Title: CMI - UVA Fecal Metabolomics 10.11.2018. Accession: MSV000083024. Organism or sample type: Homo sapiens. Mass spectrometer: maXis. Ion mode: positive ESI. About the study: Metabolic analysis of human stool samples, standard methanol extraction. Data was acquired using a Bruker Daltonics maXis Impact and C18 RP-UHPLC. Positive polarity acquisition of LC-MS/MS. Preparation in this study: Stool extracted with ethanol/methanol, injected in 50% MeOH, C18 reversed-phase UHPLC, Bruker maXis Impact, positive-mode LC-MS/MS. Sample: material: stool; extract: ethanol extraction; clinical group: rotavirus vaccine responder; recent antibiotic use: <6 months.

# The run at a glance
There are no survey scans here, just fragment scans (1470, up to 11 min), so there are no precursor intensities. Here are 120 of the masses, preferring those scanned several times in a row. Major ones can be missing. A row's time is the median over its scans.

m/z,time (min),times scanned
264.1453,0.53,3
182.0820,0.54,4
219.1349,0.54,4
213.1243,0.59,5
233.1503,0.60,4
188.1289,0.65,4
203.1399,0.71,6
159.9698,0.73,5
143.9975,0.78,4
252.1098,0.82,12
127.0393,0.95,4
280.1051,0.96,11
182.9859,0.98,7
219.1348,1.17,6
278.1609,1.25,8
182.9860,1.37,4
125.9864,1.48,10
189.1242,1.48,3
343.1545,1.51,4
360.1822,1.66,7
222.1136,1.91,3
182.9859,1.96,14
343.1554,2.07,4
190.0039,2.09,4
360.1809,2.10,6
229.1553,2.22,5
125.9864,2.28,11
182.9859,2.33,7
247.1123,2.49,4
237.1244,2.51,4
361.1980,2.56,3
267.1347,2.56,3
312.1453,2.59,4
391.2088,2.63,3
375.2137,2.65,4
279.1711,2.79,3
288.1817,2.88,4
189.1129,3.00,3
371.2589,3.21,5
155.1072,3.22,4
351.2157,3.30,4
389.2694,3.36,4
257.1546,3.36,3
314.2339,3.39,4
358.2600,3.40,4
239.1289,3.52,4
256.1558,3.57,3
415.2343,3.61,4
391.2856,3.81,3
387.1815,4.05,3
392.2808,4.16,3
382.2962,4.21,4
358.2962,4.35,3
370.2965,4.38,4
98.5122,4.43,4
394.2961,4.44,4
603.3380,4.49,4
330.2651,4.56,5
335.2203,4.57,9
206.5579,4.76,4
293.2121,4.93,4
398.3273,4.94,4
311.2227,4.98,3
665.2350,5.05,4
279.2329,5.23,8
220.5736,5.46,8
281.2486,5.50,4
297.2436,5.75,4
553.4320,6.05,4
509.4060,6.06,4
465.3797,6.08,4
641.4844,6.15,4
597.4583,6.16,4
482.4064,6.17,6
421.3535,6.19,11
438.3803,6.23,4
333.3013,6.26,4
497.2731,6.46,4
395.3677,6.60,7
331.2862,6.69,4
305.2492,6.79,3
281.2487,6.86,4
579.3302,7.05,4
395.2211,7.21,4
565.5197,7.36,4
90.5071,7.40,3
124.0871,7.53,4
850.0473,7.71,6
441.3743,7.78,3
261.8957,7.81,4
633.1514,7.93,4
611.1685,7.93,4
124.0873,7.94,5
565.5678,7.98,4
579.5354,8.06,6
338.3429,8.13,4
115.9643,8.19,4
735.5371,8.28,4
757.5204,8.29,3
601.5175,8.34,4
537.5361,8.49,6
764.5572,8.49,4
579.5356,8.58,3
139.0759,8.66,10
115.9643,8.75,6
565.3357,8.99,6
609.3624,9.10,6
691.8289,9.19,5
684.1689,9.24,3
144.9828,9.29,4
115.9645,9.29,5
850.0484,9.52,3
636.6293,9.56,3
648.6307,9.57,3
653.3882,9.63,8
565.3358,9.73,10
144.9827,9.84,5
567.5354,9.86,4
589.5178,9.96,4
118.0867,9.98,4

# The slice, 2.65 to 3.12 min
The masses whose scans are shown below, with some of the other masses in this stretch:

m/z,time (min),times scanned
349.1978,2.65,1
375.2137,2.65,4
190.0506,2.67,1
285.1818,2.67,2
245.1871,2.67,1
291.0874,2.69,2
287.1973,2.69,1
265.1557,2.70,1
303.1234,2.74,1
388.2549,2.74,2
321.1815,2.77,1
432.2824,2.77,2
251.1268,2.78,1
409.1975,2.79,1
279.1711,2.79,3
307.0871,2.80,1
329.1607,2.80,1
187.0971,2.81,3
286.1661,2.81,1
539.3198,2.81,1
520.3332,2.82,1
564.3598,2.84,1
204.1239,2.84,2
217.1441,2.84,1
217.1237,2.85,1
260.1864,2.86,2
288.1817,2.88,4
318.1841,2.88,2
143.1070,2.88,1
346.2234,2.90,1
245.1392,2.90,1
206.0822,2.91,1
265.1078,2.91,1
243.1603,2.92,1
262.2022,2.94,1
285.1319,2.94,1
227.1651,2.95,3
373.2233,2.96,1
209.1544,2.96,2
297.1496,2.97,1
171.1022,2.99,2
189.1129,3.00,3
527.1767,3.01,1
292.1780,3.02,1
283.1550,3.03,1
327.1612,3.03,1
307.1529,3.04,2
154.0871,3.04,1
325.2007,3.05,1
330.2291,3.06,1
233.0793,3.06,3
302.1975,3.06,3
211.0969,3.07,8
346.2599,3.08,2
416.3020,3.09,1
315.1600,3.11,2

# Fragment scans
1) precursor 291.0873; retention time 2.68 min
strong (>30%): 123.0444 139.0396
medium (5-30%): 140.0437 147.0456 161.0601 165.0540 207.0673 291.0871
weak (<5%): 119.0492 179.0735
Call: Ion formula C15H15O6+; adduct and structure open. This scan alone may not settle the call. (p = 0.98).
Peak assignments:
- 119.0492 C8H7O+
- 123.0444 C7H7O2+
- 139.0396 C7H7O3+
- 161.0601 C10H9O2+
- 165.0540 C9H9O3+
- 291.0871 precursor
Candidates for C15H14O6 [M+H]+, with the chance of each:
- epicatechin, Oc1cc(O)c2c(c1)OC(c1ccc(O)c(O)c1)C(O)C2, p=23%
- 3`,4,4`,5,7-Pentahydroxyflavan, Oc1cc(O)c2c(c1)OC(c1ccc(O)c(O)c1)CC2O, p=7%
- something else, p=70%

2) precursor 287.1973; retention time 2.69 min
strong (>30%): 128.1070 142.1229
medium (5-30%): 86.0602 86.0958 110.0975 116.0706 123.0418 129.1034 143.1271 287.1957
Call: Ion C14H27N2O4+, likely [M+H]+ of C14H26N2O4; structure open. (p = 0.81). Likely class: Carboxylic acids and derivatives.
Peak assignments:
- 86.0602 C4H8NO+
- 86.0958 C5H12N+
- 110.0975 C7H12N+
- 116.0706 C5H10NO2+
- 128.1070 C7H14NO+
- 129.1034 C6H13N2O+
- 142.1229 C8H16NO+
- 287.1957 precursor

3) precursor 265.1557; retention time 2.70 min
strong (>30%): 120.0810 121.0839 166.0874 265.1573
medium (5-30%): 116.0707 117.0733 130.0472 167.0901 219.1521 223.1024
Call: Ion C14H21N2O3+, likely [M+H]+ of C14H20N2O3; structure open. This scan alone may not settle the call. (p = 0.92).
Peak assignments:
- 116.0707 C5H10NO2+
- 120.0810 C8H10N+
- 166.0874 C9H12NO2+ (loss of C5H9NO)
- 265.1573 precursor

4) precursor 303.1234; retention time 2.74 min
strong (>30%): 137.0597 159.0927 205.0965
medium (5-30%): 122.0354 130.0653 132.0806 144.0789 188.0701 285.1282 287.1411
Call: Ion formula probably C17H19O5+. Some main peaks are unassigned, so the spectrum may be mixed.

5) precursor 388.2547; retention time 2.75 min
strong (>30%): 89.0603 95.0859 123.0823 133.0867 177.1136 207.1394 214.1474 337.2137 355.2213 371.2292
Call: Ion formula probably C16H38NO9+. (p = 0.58).
Peak assignments:
- 89.0603 C4H9O2+
- 95.0859 C7H11+
- 133.0867 C6H13O3+
- 207.1394 C13H19O2+
- 371.2292 C16H35O9+ (loss of NH3)

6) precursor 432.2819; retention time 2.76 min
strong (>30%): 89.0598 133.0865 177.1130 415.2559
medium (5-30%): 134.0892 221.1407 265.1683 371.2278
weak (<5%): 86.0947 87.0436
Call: Likely Nonaethylene glycol, OCCOCCOCCOCCOCCOCCOCCOCCOCCO (C18H38O10, [M+NH4]+). (p = 0.86). Likely class: Organooxygen compounds.
Peak assignments:
- 87.0436 C4H7O2+
- 89.0598 C4H9O2+ (piece *CCOCCO)
- 133.0865 C6H13O3+ (piece *CCOCCOCCO)
- 177.1130 C8H17O4+ (piece *CCOCCOCCOCCO)
- 221.1407 C13H19NO2+•
- 371.2278 C16H35O9+ (piece *OCCOCCOCCOCCOCCOCCOCCOCCO)
- 415.2559 C18H39O10+ (loss of NH3)
Candidates for C18H38O10 [M+NH4]+, with the chance of each:
- Nonaethylene glycol, OCCOCCOCCOCCOCCOCCOCCOCCOCCO, p=86%
- something else, p=14%

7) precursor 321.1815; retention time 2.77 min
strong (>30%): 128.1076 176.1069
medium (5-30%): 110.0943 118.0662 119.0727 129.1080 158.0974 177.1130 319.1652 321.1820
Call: Ion C17H25N2O4+, likely [M+H]+ of C17H24N2O4; structure open. (p = 0.73).
Peak assignments:
- 118.0662 C8H8N+
- 119.0727 C8H9N+•
- 128.1076 C7H14NO+
- 158.0974 C11H12N+
- 176.1069 C11H14NO+
- 321.1820 precursor

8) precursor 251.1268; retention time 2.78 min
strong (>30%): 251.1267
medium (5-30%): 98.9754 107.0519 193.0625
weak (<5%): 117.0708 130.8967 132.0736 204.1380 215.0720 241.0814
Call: Ion formula probably C12H20NaO4+. Another ion of the same compound would help confirm this.

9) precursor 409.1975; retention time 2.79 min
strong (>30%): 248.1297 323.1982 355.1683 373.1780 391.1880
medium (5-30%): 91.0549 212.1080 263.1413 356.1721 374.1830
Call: Ion C20H29N2O7+, likely [M+H]+ of C20H28N2O7; structure open. (p = 0.85).
Peak assignments:
- 91.0549 C7H7+
- 212.1080 C14H14NO+
- 248.1297 C14H18NO3+
- 323.1982 C17H27N2O4+ (loss of C3H2O3)
- 373.1780 C20H25N2O5+ (loss of 2 H2O)
- 391.1880 C20H27N2O6+ (loss of H2O)

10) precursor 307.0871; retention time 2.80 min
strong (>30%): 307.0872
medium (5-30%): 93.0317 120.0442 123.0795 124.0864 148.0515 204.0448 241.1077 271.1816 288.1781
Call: Ion C13H15N4O3S+, likely [M+H]+ of C13H14N4O3S; structure open. (p = 0.88). Likely class: Benzene and substituted derivatives.
Peak assignments:
- 93.0317 C4H3N3+•
- 120.0442 C7H6NO+
- 123.0795 C6H9N3+•
- 124.0864 C6H10N3+
- 148.0515 C7H6N3O+
- 204.0448 C6H10N3O3S+
- 241.1077 C13H13N4O+ (loss of H2O2S)
- 307.0872 precursor
Candidates for C13H14N4O3S [M+H]+, with the chance of each:
- formylsulfamethin, Cc1cc(NS(=O)(=O)c2ccc(NC=O)cc2)nc(C)n1, p=17%
- Cc1cc(C)nc(NS(=O)(=O)c2ccc(NC=O)cc2)n1, p=12%
- C=Nc1ccc(S(=O)(=O)Nc2nc(C)cc(C)n2)cc1O (in silico), p=5%
- 4-[(4,6-dimethylpyrimidin-2-yl)sulfamoyl]benzamide, Cc1cc(C)nc(NS(=O)(=O)c2ccc(C(N)=O)cc2)n1, p=4%
- something else, p=62%

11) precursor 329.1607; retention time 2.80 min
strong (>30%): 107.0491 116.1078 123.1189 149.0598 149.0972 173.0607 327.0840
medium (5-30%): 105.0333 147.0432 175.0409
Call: Ion C16H25O7+, likely [M+H]+ of C16H24O7; structure open. (p = 0.86).
Peak assignments:
- 105.0333 C7H5O+
- 107.0491 C7H7O+
- 149.0598 C9H9O2+
- 149.0972 C10H13O+
- 173.0607 C11H9O2+
Candidates for C16H24O7 [M+H]+, with the chance of each:
- Rhododendrin, CC(CCc1ccc(O)cc1)OC1OC(CO)C(O)C(O)C1O, p=33%
- CC(O)CCc1ccc(OC2OC(CO)C(O)C(O)C2O)cc1, p=27%
- something else, p=40%

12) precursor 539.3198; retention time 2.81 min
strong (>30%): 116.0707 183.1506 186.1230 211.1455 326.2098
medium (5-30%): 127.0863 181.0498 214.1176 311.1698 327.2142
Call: Ion C25H43N6O7+, likely [M+H]+ of C25H42N6O7; structure open. (p = 0.94). Likely class: Polypeptides.
Peak assignments:
- 116.0707 C5H10NO2+
- 127.0863 C6H11N2O+
- 181.0498 C9H9O4+
- 211.1455 C11H19N2O2+
- 214.1176 C7H14N6O2+•
Candidates for C25H42N6O7 [M+H]+, with the chance of each:
- CCC(C)C(NC(=O)C1CCCN1C(=O)C(NC(=O)C(N)CC(N)=O)C(C)C)C(=O)N1CCCC1C(=O)O (in silico), p=8%
- CC(C)CC(NC(=O)C1CCCN1C(=O)C(NC(=O)C(N)CC(N)=O)C(C)C)C(=O)N1CCCC1C(=O)O (in silico), p=5%
- something else, p=87%

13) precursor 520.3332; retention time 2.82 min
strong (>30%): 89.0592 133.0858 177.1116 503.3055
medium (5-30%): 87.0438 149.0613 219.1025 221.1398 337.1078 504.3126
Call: [M+NH4]+ of C22H46O12: undecaethylene glycol, OCCOCCOCCOCCOCCOCCOCCOCCOCCOCCOCCO. (p = 0.90). Likely class: Organooxygen compounds.
Peak assignments:
- 87.0438 C4H7O2+
- 89.0592 C4H9O2+ (piece *CCOCCO)
- 133.0858 C6H13O3+ (piece *CCOCCOCCO)
- 177.1116 C8H17O4+ (piece *CCOCCOCCOCCO)
- 219.1025 C13H15O3+
- 221.1398 C10H21O5+ (piece *CCOCCOCCOCCOCCO)
- 503.3055 C22H47O12+ (loss of NH3)
Candidates for C22H46O12 [M+NH4]+, with the chance of each:
- undecaethylene glycol, OCCOCCOCCOCCOCCOCCOCCOCCOCCOCCOCCO, p=90%
- something else, p=10%

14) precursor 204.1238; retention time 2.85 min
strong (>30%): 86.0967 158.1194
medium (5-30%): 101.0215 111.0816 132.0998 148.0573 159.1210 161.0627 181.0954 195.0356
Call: Ion formula C9H18NO4+; adduct and structure open.

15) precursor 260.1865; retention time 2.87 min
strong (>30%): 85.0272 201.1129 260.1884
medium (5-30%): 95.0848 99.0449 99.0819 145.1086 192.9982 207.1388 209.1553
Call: Neutral losses: C3H9N to 201.1129. Small ions: 99.0449 C5H7O2+.

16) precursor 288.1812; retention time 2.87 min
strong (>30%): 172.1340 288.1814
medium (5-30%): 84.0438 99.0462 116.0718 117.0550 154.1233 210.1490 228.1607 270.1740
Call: Ion formula C14H26NO5+; adduct and structure open. (p = 0.99).
Peak assignments:
- 84.0438 C4H6NO+
- 116.0718 C5H10NO2+
- 117.0550 C5H9O3+
- 154.1233 C9H16NO+
- 172.1340 C9H18NO2+
- 210.1490 C12H20NO2+ (loss of C2H6O3)
- 228.1607 C12H22NO3+ (loss of C2H4O2)
- 288.1814 precursor

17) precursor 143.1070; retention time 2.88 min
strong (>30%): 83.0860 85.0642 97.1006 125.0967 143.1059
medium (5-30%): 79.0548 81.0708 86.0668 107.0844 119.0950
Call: Ion formula C8H15O2+; adduct and structure open. This scan alone may not settle the call. (p = 0.98).
Peak assignments:
- 79.0548 C6H7+
- 81.0708 C6H9+ (loss of C2H6O2)
- 83.0860 C6H11+ (loss of C2H4O2)
- 85.0642 C5H9O+ (loss of C3H6O)
- 97.1006 C7H13+ (loss of CH2O2)
- 125.0967 C8H13O+ (loss of H2O)
- 143.1059 precursor
Candidates for C8H14O2 [M+H]+, with the chance of each:
- CCCC1CCCC(=O)O1, p=22%
- gamma-Octanolactone, CCCCC1CCC(=O)O1, p=13%
- Cyclohexylacetic acid, O=C(O)CC1CCCCC1, p=8%
- something else, p=57%

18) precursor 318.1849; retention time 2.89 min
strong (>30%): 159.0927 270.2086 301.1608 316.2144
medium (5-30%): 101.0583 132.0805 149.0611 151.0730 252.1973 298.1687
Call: Small ions: 132.0805 C9H10N+.

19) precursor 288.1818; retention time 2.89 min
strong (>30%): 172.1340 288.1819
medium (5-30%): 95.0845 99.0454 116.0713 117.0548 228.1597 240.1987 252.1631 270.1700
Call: Ion C14H26NO5+, likely [M+H]+ of C14H25NO5; structure open. This scan alone may not settle the call. (p = 0.79).
Peak assignments:
- 116.0713 C5H10NO2+
- 117.0548 C5H9O3+
- 172.1340 C9H18NO2+
- 228.1597 C12H22NO3+ (loss of C2H4O2)
- 270.1700 C14H24NO4+ (loss of H2O)
- 288.1819 precursor

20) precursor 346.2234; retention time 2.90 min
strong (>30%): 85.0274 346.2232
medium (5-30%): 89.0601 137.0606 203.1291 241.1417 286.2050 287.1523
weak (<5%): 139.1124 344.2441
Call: [M+H]+ of CAR 10:1;O2, C17H31NO6 (rule-based lipid annotation). The places of the oxygens and of any double bond are not determined.
Peak assignments:
- 89.0601 C4H9O2+
- 137.0606 C8H9O2+
- 139.1124 C9H15O+
- 203.1291 C10H19O4+
- 346.2232 precursor

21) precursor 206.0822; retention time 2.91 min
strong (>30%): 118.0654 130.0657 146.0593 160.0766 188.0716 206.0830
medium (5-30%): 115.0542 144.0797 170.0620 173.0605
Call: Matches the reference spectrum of Indolelactic acid. Formula C11H11NO3, ion [M+H]+, structure O=C(O)C(O)Cc1c[nH]c2ccccc12. Regioisomers cannot be ruled out by MS2.
Peak assignments:
- 115.0542 C9H7+ (loss of C2H5NO3)
- 118.0654 C8H8N+ (piece *c1c[nH]c2ccccc12)
- 130.0657 C9H8N+ indolylmethyl (quinolinium)
- 146.0593 C9H8NO+ (loss of C2H4O2)
- 160.0766 C10H10NO+ (loss of CH2O2)
- 188.0716 C11H10NO2+ (loss of H2O)
- 206.0830 precursor

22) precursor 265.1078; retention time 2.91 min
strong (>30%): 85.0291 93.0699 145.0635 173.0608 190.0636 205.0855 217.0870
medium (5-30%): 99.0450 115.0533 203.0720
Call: Ion formula C14H17O5+; adduct and structure open. (p = 1.00).
Peak assignments:
- 85.0291 C4H5O2+
- 93.0699 C7H9+
- 99.0450 C5H7O2+
- 173.0608 C11H9O2+ (loss of C3H8O3)
- 190.0636 C11H10O3+•
- 205.0855 C12H13O3+ (loss of C2H4O2)
- 217.0870 C13H13O3+ (loss of CH4O2)
Candidates, with the chance of each:
- COc1cc(C2OCC3C(O)OCC23)cc(OC)c1O as [M+H-H2O]+, p=49%
- COC(=O)C=CC=Cc1cc(OC)c(O)c(OC)c1 as [M+H]+, p=6%
- something else, p=45%

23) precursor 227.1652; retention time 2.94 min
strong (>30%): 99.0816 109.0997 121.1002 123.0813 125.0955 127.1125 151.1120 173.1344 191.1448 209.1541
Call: Ion C13H23O3+, likely [M+H]+ of C13H22O3; structure open. This scan alone may not settle the call. (p = 0.90).
Peak assignments:
- 99.0816 C6H11O+
- 123.0813 C8H11O+
- 125.0955 C8H13O+
- 127.1125 C8H15O+
- 151.1120 C10H15O+ (loss of C3H8O2)
- 209.1541 C13H21O2+ (loss of H2O)

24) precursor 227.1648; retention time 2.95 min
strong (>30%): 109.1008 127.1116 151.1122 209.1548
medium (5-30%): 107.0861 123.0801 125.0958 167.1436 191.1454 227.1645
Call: Ion formula C13H23O3+; adduct and structure open. (p = 1.00).
Peak assignments:
- 107.0861 C8H11+
- 109.1008 C8H13+
- 123.0801 C8H11O+
- 125.0958 C8H13O+
- 127.1116 C8H15O+
- 151.1122 C10H15O+ (loss of C3H8O2)
- 167.1436 C11H19O+ (loss of C2H4O2)
- 209.1548 C13H21O2+ (loss of H2O)
- 227.1645 precursor

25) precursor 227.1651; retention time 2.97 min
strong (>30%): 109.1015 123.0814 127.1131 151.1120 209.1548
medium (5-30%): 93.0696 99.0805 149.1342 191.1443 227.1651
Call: Ion C13H23O3+, likely [M+H]+ of C13H22O3; structure open. (p = 0.88).
Peak assignments:
- 93.0696 C7H9+
- 99.0805 C6H11O+
- 109.1015 C8H13+
- 123.0814 C8H11O+
- 151.1120 C10H15O+ (loss of C3H8O2)
- 191.1443 C13H19O+ (loss of 2 H2O)
- 209.1548 C13H21O2+ (loss of H2O)
- 227.1651 precursor
Candidates for C13H22O3 [M+H]+, with the chance of each:
- 6,6-dimethyl-2,5,10-undecanetrione, CC(=O)CCCC(C)(C)C(=O)CCC(C)=O, p=19%
- something else, p=81%

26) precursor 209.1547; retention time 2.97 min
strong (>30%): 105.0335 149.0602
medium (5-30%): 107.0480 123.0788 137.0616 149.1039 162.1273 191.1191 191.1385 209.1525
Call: Comes out with scan 23, and together they fit one molecule, C13H22O3, as [M+H]+ there and [M+H-H2O]+ here. So this ion is probably C13H21O2+.

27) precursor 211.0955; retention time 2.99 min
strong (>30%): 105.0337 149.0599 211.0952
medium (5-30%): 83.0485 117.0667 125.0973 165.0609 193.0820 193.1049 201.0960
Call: Ion formula probably C9H16NaO4+. This scan alone may not settle the call.

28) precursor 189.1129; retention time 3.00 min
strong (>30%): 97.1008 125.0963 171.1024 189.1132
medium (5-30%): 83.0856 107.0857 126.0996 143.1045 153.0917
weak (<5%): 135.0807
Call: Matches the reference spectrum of Azelaic acid. Formula C9H16O4, ion [M+H]+, structure O=C(O)CCCCCCCC(=O)O. Stereochemistry is not determined. Belongs to Lipids and lipid-like molecules > Fatty Acyls.
Peak assignments:
- 83.0856 C6H11+
- 97.1008 C7H13+ (loss of C2H4O4)
- 107.0857 C8H11+
- 125.0963 C8H13O+ (loss of CH2O2 + H2O)
- 135.0807 C9H11O+ (loss of 3 H2O)
- 153.0917 C9H13O2+ (loss of 2 H2O)
- 171.1024 C9H15O3+ (loss of H2O)
- 189.1132 precursor

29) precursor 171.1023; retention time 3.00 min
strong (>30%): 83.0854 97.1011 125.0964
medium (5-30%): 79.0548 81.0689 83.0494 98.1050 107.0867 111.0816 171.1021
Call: Comes out with scan 28, and the two masses fit one molecule, C9H16O4, as [M+H]+ there and [M+H-H2O]+ here. So this ion is probably C9H15O3+.
Peak assignments:
- 79.0548 C6H7+ (loss of C3H8O3)
- 83.0494 C5H7O+ (loss of C4H8O2)
- 83.0854 C6H11+ (loss of C3H4O3)
- 97.1011 C7H13+ (loss of C2H2O3)
- 107.0867 C8H11+ (loss of CH2O2 + H2O)
- 111.0816 C7H11O+ (loss of C2H4O2)
- 125.0964 C8H13O+ (loss of CH2O2)
- 171.1021 precursor
Candidates for C9H14O3 [M+H]+, with the chance of each:
- 3-butyl-3-methyloxolane-2,5-dione, CCCCC1(C)CC(=O)OC1=O, p=6%
- 4-butyloxane-2,6-dione, CCCCC1CC(=O)OC(=O)C1, p=4%
- something else, p=90%

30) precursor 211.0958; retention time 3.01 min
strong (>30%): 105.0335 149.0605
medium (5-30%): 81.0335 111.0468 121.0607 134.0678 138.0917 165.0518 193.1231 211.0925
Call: Ion formula probably C9H16NaO4+. This scan alone may not settle the call.

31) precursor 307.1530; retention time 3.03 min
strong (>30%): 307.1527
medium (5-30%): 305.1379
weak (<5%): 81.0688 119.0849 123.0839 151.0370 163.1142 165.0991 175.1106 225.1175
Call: Neutral losses: C5H8O4 to 175.1106.

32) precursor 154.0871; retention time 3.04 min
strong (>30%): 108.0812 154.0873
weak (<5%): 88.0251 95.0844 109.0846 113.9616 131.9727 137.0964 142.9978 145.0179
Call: Ion formula C8H12NO2+; adduct and structure open. (p = 0.96).
Peak assignments:
- 108.0812 C7H10N+ (loss of CH2O2)
- 154.0873 precursor

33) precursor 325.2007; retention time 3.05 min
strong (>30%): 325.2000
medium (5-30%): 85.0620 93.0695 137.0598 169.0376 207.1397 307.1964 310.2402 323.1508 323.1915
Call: Ion formula probably C18H29O5+. This spectrum alone may not be enough to confirm it.

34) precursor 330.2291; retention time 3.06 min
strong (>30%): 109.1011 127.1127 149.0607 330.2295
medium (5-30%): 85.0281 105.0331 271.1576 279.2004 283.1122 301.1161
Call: Ion formula probably C17H32NO5+. (p = 0.60).
Peak assignments:
- 85.0281 C4H5O2+
- 105.0331 C7H5O+
- 109.1011 C8H13+
- 127.1127 C8H15O+
- 149.0607 C9H9O2+
- 330.2295 precursor

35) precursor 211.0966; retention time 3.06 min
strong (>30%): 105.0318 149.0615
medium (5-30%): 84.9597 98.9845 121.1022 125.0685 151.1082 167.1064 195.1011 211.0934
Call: Ion formula C11H15O4+; adduct and structure open. This scan alone may not settle the call. Some main peaks are unassigned, so the spectrum may be mixed.

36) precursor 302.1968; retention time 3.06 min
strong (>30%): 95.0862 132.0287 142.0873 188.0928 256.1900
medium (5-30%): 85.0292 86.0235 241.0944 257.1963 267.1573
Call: Ion formula C15H28NO5+; adduct and structure open.

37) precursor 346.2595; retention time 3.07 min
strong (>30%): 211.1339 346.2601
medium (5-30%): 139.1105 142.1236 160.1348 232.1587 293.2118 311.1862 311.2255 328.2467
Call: Ion formula probably C18H36NO5+.

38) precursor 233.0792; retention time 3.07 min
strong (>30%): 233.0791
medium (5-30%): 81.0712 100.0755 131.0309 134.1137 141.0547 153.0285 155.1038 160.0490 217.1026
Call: Ion formula probably C11H14NaO4+. This scan alone may not settle the call.

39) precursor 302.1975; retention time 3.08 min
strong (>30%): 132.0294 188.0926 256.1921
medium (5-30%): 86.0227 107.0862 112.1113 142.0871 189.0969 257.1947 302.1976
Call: Ion formula probably C15H28NO5+. (p = 0.86).
Peak assignments:
- 107.0862 C8H11+
- 132.0294 C4H6NO4+
- 142.0871 C7H12NO2+
- 188.0926 C8H14NO4+
- 256.1921 C14H26NO3+ (loss of CH2O2)
- 302.1976 precursor

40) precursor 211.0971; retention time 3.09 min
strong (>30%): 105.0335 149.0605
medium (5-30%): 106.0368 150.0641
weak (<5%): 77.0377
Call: Likely 2-(2-Hydroxyethoxy)ethyl benzoate, O=C(OCCOCCO)c1ccccc1 (C11H14O4, [M+H]+). (p = 0.76). Likely class: Benzene and substituted derivatives.
Peak assignments:
- 105.0335 C7H5O+ benzoyl
- 149.0605 C9H9O2+ (piece *CCOC(=O)c1ccccc1)
Candidates for C11H14O4 [M+H]+, with the chance of each:
- 2-(2-Hydroxyethoxy)ethyl benzoate, O=C(OCCOCCO)c1ccccc1, p=76%
- something else, p=24%

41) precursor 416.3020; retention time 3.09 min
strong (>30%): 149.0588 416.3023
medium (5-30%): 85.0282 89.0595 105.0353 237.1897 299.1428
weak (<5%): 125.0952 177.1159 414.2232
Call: Ion formula probably C22H42NO6+. This scan alone may not settle the call.

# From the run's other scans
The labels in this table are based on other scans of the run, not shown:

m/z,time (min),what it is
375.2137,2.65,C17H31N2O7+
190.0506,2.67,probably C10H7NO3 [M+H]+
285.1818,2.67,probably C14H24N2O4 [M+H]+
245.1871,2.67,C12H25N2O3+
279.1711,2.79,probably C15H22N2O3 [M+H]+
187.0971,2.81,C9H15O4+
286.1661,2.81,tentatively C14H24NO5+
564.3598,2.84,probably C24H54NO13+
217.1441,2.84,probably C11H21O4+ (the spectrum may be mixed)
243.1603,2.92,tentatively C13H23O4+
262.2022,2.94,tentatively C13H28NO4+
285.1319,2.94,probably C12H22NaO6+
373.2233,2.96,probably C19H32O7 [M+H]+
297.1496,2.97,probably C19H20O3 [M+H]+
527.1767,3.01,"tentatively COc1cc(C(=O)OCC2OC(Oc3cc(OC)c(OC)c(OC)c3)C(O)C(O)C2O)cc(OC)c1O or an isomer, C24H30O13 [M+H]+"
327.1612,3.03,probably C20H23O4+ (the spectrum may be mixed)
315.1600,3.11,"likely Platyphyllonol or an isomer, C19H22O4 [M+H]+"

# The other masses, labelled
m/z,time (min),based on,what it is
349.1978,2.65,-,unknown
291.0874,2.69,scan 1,probably C15H15O6+
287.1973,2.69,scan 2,probably C14H26N2O4 [M+H]+
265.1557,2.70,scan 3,probably C14H20N2O3 [M+H]+
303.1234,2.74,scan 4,tentatively C17H19O5+ (the spectrum may be mixed)
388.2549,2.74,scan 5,tentatively C16H38NO9+
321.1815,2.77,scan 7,probably C17H24N2O4 [M+H]+
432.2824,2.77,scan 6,"likely Nonaethylene glycol, C18H38O10 [M+NH4]+, usually a lab contaminant"
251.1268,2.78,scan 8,tentatively C12H20NaO4+
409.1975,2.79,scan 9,probably C20H28N2O7 [M+H]+
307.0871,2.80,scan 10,probably C13H14N4O3S [M+H]+
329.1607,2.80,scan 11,probably C16H24O7 [M+H]+
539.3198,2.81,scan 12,probably C25H42N6O7 [M+H]+
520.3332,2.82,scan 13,"undecaethylene glycol, C22H46O12 [M+NH4]+, usually a lab contaminant"
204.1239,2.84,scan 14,probably C9H18NO4+
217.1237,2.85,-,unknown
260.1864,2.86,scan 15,unknown
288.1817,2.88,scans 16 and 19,probably C14H25NO5 [M+H]+
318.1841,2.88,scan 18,unknown
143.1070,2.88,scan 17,probably C8H15O2+
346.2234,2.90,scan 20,"CAR 10:1;O2, C17H31NO6 [M+H]+"
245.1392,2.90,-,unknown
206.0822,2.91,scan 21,"putatively Indolelactic acid, C11H11NO3 [M+H]+"
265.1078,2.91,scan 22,C14H17O5+
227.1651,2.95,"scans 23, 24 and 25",probably C13H22O3 [M+H]+
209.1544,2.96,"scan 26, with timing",probably [M+H-H2O]+ of the molecule that gives 227.1651 (C13H22O3)
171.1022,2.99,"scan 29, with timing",probably [M+H-H2O]+ of the molecule that gives 189.1129 (putatively Azelaic acid)
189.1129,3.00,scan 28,"putatively Azelaic acid, C9H16O4 [M+H]+"
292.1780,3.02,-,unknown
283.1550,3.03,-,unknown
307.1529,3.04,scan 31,unknown
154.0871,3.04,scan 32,C8H12NO2+
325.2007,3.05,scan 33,tentatively C18H29O5+
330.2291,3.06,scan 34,tentatively C17H32NO5+
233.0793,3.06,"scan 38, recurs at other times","tentatively C11H14NaO4+ (perhaps background, or a peak's tail)"
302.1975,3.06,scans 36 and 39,probably C15H28NO5+
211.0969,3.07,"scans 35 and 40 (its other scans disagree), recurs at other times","likely 2-(2-Hydroxyethoxy)ethyl benzoate, C11H14O4 [M+H]+, usually a lab contaminant (perhaps background, or a peak's tail)"
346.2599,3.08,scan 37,tentatively C18H36NO5+
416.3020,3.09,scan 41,tentatively C22H42NO6+

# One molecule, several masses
- At 2.95 min, 2 masses probably come from one molecule, C13H22O3: 227.1651 [M+H]+ and 209.1544 [M+H-H2O]+.
- At 3.00 min, 2 masses probably come from one molecule, putatively Azelaic acid (C9H16O4): 189.1129 [M+H]+ and 171.1022 [M+H-H2O]+.